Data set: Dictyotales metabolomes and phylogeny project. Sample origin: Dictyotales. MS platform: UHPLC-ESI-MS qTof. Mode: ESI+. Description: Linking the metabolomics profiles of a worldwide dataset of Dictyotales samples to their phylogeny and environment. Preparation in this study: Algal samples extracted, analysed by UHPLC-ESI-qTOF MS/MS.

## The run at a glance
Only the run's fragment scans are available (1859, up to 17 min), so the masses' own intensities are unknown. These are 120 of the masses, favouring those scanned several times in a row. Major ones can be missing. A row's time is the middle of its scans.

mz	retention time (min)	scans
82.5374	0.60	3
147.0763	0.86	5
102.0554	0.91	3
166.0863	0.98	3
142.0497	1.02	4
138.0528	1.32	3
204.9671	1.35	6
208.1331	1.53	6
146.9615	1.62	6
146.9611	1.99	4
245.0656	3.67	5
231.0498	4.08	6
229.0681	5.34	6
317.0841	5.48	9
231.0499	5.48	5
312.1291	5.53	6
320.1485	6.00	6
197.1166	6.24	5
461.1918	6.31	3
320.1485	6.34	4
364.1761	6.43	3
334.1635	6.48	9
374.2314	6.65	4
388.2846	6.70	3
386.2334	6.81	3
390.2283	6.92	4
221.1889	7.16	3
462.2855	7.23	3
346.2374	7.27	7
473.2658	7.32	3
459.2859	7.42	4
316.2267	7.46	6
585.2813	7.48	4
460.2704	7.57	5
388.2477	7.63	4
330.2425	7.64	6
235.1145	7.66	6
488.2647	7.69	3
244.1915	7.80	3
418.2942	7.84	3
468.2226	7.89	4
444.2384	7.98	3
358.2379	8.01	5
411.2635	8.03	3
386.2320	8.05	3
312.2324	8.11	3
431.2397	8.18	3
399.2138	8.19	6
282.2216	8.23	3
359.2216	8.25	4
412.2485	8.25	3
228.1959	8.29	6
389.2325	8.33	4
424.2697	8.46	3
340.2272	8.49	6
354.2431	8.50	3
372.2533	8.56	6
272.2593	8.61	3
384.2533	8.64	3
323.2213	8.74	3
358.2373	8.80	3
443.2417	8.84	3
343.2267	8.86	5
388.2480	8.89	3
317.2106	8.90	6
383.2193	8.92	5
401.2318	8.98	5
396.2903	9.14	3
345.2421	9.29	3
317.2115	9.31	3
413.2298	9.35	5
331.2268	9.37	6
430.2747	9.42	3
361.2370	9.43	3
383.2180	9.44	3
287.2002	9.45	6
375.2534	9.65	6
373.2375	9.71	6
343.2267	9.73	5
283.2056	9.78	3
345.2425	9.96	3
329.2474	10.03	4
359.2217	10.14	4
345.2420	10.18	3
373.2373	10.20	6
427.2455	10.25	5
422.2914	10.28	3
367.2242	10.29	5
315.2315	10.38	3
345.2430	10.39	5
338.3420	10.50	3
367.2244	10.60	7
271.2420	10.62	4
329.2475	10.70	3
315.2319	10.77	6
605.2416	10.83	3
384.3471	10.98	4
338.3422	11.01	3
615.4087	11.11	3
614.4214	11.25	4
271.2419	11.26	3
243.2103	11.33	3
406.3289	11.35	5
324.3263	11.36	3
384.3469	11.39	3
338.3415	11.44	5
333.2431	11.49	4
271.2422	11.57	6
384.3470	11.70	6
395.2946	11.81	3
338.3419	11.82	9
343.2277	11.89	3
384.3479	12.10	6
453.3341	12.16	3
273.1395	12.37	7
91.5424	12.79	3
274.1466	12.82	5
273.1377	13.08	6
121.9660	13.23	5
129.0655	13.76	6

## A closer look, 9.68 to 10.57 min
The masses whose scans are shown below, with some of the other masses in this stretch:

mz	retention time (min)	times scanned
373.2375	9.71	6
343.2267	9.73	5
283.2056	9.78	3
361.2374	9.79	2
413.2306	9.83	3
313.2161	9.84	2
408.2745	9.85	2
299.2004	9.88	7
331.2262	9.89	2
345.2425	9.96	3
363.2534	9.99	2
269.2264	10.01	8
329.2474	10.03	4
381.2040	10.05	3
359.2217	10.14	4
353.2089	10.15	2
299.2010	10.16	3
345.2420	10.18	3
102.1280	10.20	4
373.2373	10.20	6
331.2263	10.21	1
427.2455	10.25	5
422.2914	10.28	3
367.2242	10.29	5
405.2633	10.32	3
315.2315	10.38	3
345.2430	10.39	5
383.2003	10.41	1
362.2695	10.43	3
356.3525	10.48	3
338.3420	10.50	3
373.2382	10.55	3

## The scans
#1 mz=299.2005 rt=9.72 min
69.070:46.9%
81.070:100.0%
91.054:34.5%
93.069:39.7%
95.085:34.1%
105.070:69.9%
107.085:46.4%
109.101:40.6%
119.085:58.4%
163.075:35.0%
Ion formula C20H27O2+; adduct and structure open. A better scan would help confirm this.
Annotated peaks: 69.070: C5H9+; 81.070: C6H9+; 91.054: C7H7+; 93.069: C7H9+; 95.085: C7H11+; 105.070: C8H9+; 107.085: C8H11+; 109.101: C8H13+; 119.085: C9H11+; 163.075: C10H11O2+

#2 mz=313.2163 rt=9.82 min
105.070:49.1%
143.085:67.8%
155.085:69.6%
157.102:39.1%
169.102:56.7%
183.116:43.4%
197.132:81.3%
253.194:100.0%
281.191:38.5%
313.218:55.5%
Ion formula C21H29O2+; adduct and structure open.
Annotated peaks: 105.070: C8H9+; 143.085: C11H11+; 155.085: C12H11+; 157.102: C12H13+; 169.102: C13H13+; 183.116: C14H15+; 197.132: C15H17+; 253.194: C19H25+; 281.191: C20H25O+; 313.218: precursor

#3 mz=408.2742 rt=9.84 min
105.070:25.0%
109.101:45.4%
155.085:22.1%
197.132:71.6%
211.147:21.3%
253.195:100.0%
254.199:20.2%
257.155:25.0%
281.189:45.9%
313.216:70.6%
Likely formula C23H34O5 ([M+NH4]+, ion C23H38NO5+).
Annotated peaks: 105.070: C8H9+; 109.101: C8H13+; 155.085: C12H11+; 197.132: C15H17+; 211.147: C16H19+; 281.189: C20H25O+; 313.216: C21H29O2+

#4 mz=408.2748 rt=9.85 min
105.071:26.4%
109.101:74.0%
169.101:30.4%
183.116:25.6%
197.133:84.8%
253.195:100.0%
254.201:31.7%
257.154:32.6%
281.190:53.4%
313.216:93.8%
Likely formula C23H34O5 ([M+NH4]+, ion C23H38NO5+).
Annotated peaks: 105.071: C8H9+; 109.101: C8H13+; 169.101: C13H13+; 183.116: C14H15+; 197.133: C15H17+; 281.190: C20H25O+; 313.216: C21H29O2+

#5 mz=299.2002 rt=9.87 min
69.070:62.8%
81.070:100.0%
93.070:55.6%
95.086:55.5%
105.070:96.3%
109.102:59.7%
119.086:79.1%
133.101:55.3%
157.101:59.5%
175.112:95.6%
Ion formula C20H27O2+; adduct and structure open.
Annotated peaks: 69.070: C5H9+; 81.070: C6H9+; 93.070: C7H9+; 95.086: C7H11+; 105.070: C8H9+; 109.102: C8H13+; 119.086: C9H11+; 133.101: C10H13+; 157.101: C12H13+; 175.112: C12H15O+

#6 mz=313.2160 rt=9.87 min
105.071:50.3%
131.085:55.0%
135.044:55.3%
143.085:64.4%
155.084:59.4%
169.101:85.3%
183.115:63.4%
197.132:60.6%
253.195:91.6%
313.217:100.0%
Ion formula C21H29O2+; adduct and structure open.
Annotated peaks: 105.071: C8H9+; 131.085: C10H11+; 135.044: C8H7O2+; 143.085: C11H11+; 169.101: C13H13+; 197.132: C15H17+; 253.195: C19H25+; 313.217: precursor

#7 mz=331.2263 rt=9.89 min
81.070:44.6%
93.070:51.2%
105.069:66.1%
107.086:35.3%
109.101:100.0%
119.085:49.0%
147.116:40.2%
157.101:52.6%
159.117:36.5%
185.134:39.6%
Ion formula probably C21H31O3+. This ion alone may not settle the call.
Annotated peaks: 81.070: C6H9+; 93.070: C7H9+; 105.069: C8H9+; 107.086: C8H11+; 109.101: C8H13+; 119.085: C9H11+; 147.116: C11H15+; 157.101: C12H13+; 159.117: C12H15+

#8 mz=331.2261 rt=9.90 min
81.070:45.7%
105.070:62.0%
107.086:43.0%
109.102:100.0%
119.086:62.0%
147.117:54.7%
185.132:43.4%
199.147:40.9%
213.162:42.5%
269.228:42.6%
Ion formula C21H31O3+; adduct and structure open. This ion alone may not settle the call.
Annotated peaks: 81.070: C6H9+; 105.070: C8H9+; 107.086: C8H11+; 109.102: C8H13+; 119.086: C9H11+; 147.117: C11H15+; 185.132: C14H17+; 199.147: C15H19+; 269.228: C20H29+

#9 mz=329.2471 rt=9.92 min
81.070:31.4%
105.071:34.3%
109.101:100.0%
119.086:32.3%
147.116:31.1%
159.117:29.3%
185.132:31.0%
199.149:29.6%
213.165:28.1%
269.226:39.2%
Ion formula C22H33O2+; adduct and structure open.
Annotated peaks: 81.070: C6H9+; 105.071: C8H9+; 109.101: C8H13+; 119.086: C9H11+; 147.116: C11H15+; 159.117: C12H15+; 185.132: C14H17+; 199.149: C15H19+; 213.165: C16H21+; 269.226: C20H29+

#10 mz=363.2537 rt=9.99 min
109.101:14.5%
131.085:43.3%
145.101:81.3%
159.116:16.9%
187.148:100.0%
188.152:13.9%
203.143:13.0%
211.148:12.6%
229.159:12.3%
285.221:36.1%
Likely formula C22H34O4 ([M+H]+, ion C22H35O4+).
Annotated peaks: 109.101: C8H13+; 131.085: C10H11+; 145.101: C11H13+; 159.116: C12H15+; 187.148: C14H19+; 203.143: C14H19O+; 229.159: C16H21O+; 285.221: C20H29O+

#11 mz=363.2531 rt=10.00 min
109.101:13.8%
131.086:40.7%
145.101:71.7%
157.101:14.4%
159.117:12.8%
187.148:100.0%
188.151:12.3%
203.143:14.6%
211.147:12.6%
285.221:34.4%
Likely formula C22H34O4 ([M+H]+, ion C22H35O4+).
Annotated peaks: 109.101: C8H13+; 131.086: C10H11+; 145.101: C11H13+; 157.101: C12H13+; 159.117: C12H15+; 187.148: C14H19+; 203.143: C14H19O+; 285.221: C20H29O+

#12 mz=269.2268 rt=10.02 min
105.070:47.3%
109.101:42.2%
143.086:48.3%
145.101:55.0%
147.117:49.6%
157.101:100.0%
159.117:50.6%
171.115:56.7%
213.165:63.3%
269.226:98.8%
Ion formula probably C20H29+.
Annotated peaks: 105.070: C8H9+; 109.101: C8H13+; 143.086: C11H11+; 145.101: C11H13+; 147.117: C11H15+; 157.101: C12H13+; 159.117: C12H15+; 213.165: C16H21+; 269.226: precursor
Candidates, with the chance of each: CC1=CCC=C(C)C2CCC(C)(O)C2C=C(C(C)C)C(O)C1 as [M+H-2H2O]+ 0.06; CC=C(C)C=CC=C(C)C=CC1=C(C)C(O)CCC1(C)C as [M+H-H2O]+ 0.06; something else 0.88

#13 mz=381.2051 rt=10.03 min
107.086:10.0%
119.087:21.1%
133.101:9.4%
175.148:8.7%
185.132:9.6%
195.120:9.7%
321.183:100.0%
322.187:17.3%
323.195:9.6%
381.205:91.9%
Likely formula C22H30O4 ([M+Na]+, ion C22H30NaO4+).
Annotated peaks: 107.086: C8H11+; 133.101: C10H13+; 175.148: C13H19+; 185.132: C14H17+; 321.183: C20H26NaO2+; 381.205: precursor

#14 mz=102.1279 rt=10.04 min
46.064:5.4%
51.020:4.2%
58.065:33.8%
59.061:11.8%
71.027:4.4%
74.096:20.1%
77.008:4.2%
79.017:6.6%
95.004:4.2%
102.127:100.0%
Likely formula C6H15N ([M+H]+, ion C6H16N+). Class: Organonitrogen compounds. A better scan would help confirm this.
Annotated peaks: 46.064: C2H8N+; 58.065: C3H8N+; 74.096: C4H12N+; 102.127: precursor
Candidates for C6H15N [M+H]+, with the chance of each: Triethylamine, CCN(CC)CC 0.46; something else 0.54

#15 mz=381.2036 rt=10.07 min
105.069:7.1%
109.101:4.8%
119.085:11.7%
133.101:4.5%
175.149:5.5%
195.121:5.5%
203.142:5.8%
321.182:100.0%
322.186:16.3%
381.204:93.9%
Likely formula C22H30O4 ([M+Na]+, ion C22H30NaO4+).
Annotated peaks: 105.069: C8H9+; 109.101: C8H13+; 119.085: C9H11+; 133.101: C10H13+; 203.142: C14H19O+; 321.182: C20H26NaO2+; 381.204: precursor

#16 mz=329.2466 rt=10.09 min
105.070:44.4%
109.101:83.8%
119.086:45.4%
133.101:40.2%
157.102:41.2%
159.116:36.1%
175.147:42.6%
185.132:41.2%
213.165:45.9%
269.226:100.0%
Ion formula C22H33O2+; adduct and structure open.
Annotated peaks: 105.070: C8H9+; 109.101: C8H13+; 119.086: C9H11+; 133.101: C10H13+; 157.102: C12H13+; 159.116: C12H15+; 185.132: C14H17+; 213.165: C16H21+; 269.226: C20H29+

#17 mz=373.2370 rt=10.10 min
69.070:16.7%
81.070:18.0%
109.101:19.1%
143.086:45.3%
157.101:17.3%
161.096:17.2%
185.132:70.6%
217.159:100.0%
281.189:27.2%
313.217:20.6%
Ion formula C23H33O4+; adduct and structure open.
Annotated peaks: 69.070: C5H9+; 81.070: C6H9+; 109.101: C8H13+; 143.086: C11H11+; 157.101: C12H13+; 161.096: C11H13O+; 185.132: C14H17+; 217.159: C15H21O+; 281.189: C20H25O+; 313.217: C21H29O2+

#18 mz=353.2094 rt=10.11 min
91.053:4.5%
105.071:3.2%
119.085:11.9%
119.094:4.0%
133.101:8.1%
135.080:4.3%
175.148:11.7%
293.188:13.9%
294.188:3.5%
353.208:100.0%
Losses from the precursor: C2H4O2 to 293.188. Fragments with one fitting formula: 133.101 C10H13+, 119.085 C9H11+, 105.071 C8H9+.

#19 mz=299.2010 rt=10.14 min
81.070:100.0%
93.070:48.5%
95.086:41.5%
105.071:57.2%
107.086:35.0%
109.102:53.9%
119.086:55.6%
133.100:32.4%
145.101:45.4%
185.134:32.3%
Ion formula C20H27O2+; adduct and structure open. A better scan would help confirm this.
Annotated peaks: 81.070: C6H9+; 93.070: C7H9+; 95.086: C7H11+; 107.086: C8H11+; 109.102: C8H13+; 119.086: C9H11+; 133.100: C10H13+; 145.101: C11H13+

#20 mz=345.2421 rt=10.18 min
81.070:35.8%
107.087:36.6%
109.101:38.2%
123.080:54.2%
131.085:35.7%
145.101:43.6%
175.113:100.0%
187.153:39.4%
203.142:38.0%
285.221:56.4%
Ion formula C22H33O3+; adduct and structure open. A better scan would help confirm this.

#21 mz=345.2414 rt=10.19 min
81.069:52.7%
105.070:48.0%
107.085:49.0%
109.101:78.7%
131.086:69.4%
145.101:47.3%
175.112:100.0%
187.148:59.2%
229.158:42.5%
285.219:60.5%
Ion formula C22H33O3+; adduct and structure open.
Annotated peaks: 81.069: C6H9+; 105.070: C8H9+; 107.085: C8H11+; 109.101: C8H13+; 131.086: C10H11+; 145.101: C11H13+; 175.112: C12H15O+; 187.148: C14H19+; 229.158: C16H21O+

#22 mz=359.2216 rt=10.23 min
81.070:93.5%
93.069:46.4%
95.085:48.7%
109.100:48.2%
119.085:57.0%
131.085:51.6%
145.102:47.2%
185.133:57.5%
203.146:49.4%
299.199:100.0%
Ion formula C22H31O4+; adduct and structure open.
Annotated peaks: 81.070: C6H9+; 93.069: C7H9+; 95.085: C7H11+; 109.100: C8H13+; 119.085: C9H11+; 131.085: C10H11+; 185.133: C14H17+; 299.199: C20H27O2+

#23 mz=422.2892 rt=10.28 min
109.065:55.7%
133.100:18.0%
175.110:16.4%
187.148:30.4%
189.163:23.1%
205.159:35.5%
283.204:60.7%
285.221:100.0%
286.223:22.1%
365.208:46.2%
Likely formula C24H36O5 ([M+NH4]+, ion C24H40NO5+). Class: Prenol lipids. This ion alone may not settle the call.
Annotated peaks: 109.065: C7H9O+; 133.100: C10H13+; 187.148: C14H19+; 189.163: C14H21+; 205.159: C14H21O+; 285.221: C20H29O+

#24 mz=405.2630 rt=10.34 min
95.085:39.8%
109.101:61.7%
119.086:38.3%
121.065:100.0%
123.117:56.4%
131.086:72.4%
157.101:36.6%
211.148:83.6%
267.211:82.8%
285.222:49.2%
Elutes with scan 23, and the two masses fit one molecule, C24H36O5, as [M+NH4]+ there and [M+H]+ here. That would make the ion C24H37O5+.
Annotated peaks: 95.085: C7H11+; 109.101: C8H13+; 119.086: C9H11+; 121.065: C8H9O+; 123.117: C9H15+; 131.086: C10H11+; 157.101: C12H13+; 211.148: C16H19+; 267.211: C20H27+; 285.222: C20H29O+

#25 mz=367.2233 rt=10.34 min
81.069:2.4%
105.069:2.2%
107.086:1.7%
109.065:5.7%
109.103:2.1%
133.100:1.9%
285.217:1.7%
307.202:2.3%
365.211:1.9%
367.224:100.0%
Ion formula probably C22H32NaO3+.
Annotated peaks: 81.069: C6H9+; 107.086: C8H11+; 109.065: C7H9O+; 133.100: C10H13+; 285.217: C18H30NaO+; 307.202: C20H28NaO+; 367.224: precursor
Candidates for C22H32O3 [M+Na]+, with the chance of each: Medrysone, CC(=O)C1CCC2C3CC(C)C4=CC(=O)CCC4(C)C3C(O)CC12C 0.24; something else 0.76

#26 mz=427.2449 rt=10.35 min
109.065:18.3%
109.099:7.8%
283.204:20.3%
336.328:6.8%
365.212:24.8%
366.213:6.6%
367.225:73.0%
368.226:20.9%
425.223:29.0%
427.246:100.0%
Appears at about the same time as scan 23, and together they fit one molecule, C24H36O5, as [M+NH4]+ there and [M+Na]+ here. So this ion is probably C24H36NaO5+.
Annotated peaks: 109.065: C7H9O+; 283.204: C18H28NaO+; 367.225: C22H32NaO3+; 427.246: precursor
Candidates for C24H36O5 [M+Na]+, with the chance of each: CC(=O)OC1C(C)=CC(O)CC(C)=CCCC(C)=CC=C(C(C)C)C1OC(C)=O 0.07; CC(=O)OC1CC(C)=CC(=O)CC(C)C=CC2(C)CCC(C(C)(C)OC(C)=O)C12 0.06; something else 0.87

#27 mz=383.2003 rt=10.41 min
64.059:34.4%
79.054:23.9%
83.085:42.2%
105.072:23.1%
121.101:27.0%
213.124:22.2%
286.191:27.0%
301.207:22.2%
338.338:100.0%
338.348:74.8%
Fragments with one fitting formula: 121.101 C9H13+, 83.085 C6H11+, 79.054 C6H7+.

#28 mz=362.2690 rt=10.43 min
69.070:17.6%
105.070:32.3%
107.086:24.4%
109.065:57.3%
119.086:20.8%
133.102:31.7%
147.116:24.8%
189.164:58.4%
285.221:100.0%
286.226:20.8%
Likely formula C22H32O3 ([M+NH4]+, ion C22H36NO3+).
Annotated peaks: 69.070: C5H9+; 105.070: C8H9+; 107.086: C8H11+; 109.065: C7H9O+; 119.086: C9H11+; 133.102: C10H13+; 147.116: C11H15+; 189.164: C14H21+; 285.221: C20H29O+

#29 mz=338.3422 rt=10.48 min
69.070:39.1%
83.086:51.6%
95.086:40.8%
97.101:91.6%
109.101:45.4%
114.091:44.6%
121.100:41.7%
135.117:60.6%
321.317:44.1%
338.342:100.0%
Ion formula C22H44NO+; adduct and structure open.
Annotated peaks: 69.070: C5H9+; 83.086: C6H11+; 95.086: C7H11+; 97.101: C7H13+; 109.101: C8H13+; 114.091: C6H12NO+; 121.100: C9H13+; 135.117: C10H15+; 338.342: precursor

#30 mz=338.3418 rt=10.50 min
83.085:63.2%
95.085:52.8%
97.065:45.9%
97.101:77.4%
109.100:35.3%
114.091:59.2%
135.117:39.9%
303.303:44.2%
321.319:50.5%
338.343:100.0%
Likely formula C22H43NO ([M+H]+, ion C22H44NO+). Class: Fatty Acyls.
Annotated peaks: 83.085: C6H11+; 95.085: C7H11+; 97.065: C6H9O+; 97.101: C7H13+; 109.100: C8H13+; 114.091: C6H12NO+; 135.117: C10H15+; 303.303: C22H39+; 338.343: precursor

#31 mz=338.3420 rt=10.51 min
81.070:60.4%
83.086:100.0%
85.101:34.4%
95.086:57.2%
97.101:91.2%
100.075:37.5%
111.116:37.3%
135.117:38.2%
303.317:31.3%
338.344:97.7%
Ion formula C22H44NO+; adduct and structure open. Class: Fatty Acyls.
Annotated peaks: 81.070: C6H9+; 83.086: C6H11+; 85.101: C6H13+; 95.086: C7H11+; 97.101: C7H13+; 100.075: C5H10NO+; 135.117: C10H15+; 338.344: precursor

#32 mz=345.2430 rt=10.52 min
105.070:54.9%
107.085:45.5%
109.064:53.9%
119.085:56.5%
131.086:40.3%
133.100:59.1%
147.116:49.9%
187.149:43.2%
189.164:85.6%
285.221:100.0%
Elutes with scan 28, and together they fit one molecule, C22H32O3, as [M+NH4]+ there and [M+H]+ here. So this ion is probably C22H33O3+.
Annotated peaks: 105.070: C8H9+; 107.085: C8H11+; 109.064: C7H9O+; 119.085: C9H11+; 131.086: C10H11+; 187.149: C14H19+; 189.164: C14H21+; 285.221: C20H29O+

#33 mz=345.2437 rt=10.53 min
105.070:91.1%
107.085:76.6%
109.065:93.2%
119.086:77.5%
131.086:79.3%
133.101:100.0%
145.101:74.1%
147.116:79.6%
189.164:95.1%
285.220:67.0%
Comes out with scan 28, and together they fit one molecule, C22H32O3, as [M+NH4]+ there and [M+H]+ here. So this ion is probably C22H33O3+.
Annotated peaks: 105.070: C8H9+; 107.085: C8H11+; 109.065: C7H9O+; 119.086: C9H11+; 131.086: C10H11+; 133.101: C10H13+; 145.101: C11H13+; 147.116: C11H15+; 189.164: C14H21+; 285.220: C20H29O+

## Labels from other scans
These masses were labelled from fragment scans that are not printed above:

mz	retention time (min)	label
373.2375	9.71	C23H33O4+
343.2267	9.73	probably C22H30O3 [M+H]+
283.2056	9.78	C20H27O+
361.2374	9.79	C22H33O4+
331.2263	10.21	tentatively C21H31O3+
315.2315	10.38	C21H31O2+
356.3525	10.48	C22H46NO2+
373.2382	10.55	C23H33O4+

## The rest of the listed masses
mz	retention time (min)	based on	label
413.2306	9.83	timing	probably [M+Na]+ of the molecule that gives 408.2745 (C23H34O5)
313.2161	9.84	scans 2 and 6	C21H29O2+
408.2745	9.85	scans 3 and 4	probably C23H34O5 [M+NH4]+
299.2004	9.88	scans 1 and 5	probably C20H27O2+
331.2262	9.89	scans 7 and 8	tentatively C21H31O3+
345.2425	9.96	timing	probably [M+H-H2O]+ of the molecule that gives 363.2534 (C22H34O4)
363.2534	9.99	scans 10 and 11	probably C22H34O4 [M+H]+
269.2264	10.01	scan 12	tentatively C20H29+
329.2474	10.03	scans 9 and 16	C22H33O2+
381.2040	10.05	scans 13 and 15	probably C22H30O4 [M+Na]+
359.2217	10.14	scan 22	C22H31O4+
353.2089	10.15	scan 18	not assigned
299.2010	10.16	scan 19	probably C20H27O2+
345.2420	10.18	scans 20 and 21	probably C22H33O3+
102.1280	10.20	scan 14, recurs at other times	probably C6H15N [M+H]+ (perhaps background, or a peak's tail)
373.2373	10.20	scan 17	C23H33O4+
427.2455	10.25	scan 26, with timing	probably [M+Na]+ of the molecule that gives 405.2633 (C24H36O5)
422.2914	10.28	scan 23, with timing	probably [M+NH4]+ of the molecule that gives 405.2633 (C24H36O5)
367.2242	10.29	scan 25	tentatively C22H32NaO3+
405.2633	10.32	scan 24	probably C24H36O5 [M+H]+
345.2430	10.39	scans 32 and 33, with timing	probably [M+H]+ of the molecule that gives 362.2695 (C22H32O3)
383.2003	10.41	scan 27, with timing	probably [M+K]+ of the molecule that gives 362.2695 (C22H32O3)
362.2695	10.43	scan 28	probably C22H32O3 [M+NH4]+
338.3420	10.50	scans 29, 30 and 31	probably C22H43NO [M+H]+

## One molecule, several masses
- At 9.85 min, 2 masses probably come from one molecule, C23H34O5: 408.2745 [M+NH4]+ and 413.2306 [M+Na]+.
- At 9.99 min, 2 masses probably come from one molecule, C22H34O4: 363.2534 [M+H]+ and 345.2425 [M+H-H2O]+.
- At 10.32 min, 3 masses probably come from one molecule, C24H36O5: 405.2633 [M+H]+, 427.2455 [M+Na]+ and 422.2914 [M+NH4]+.
- At 10.43 min, 3 masses probably come from one molecule, C22H32O3: 362.2695 [M+NH4]+, 345.2430 [M+H]+ and 383.2003 [M+K]+.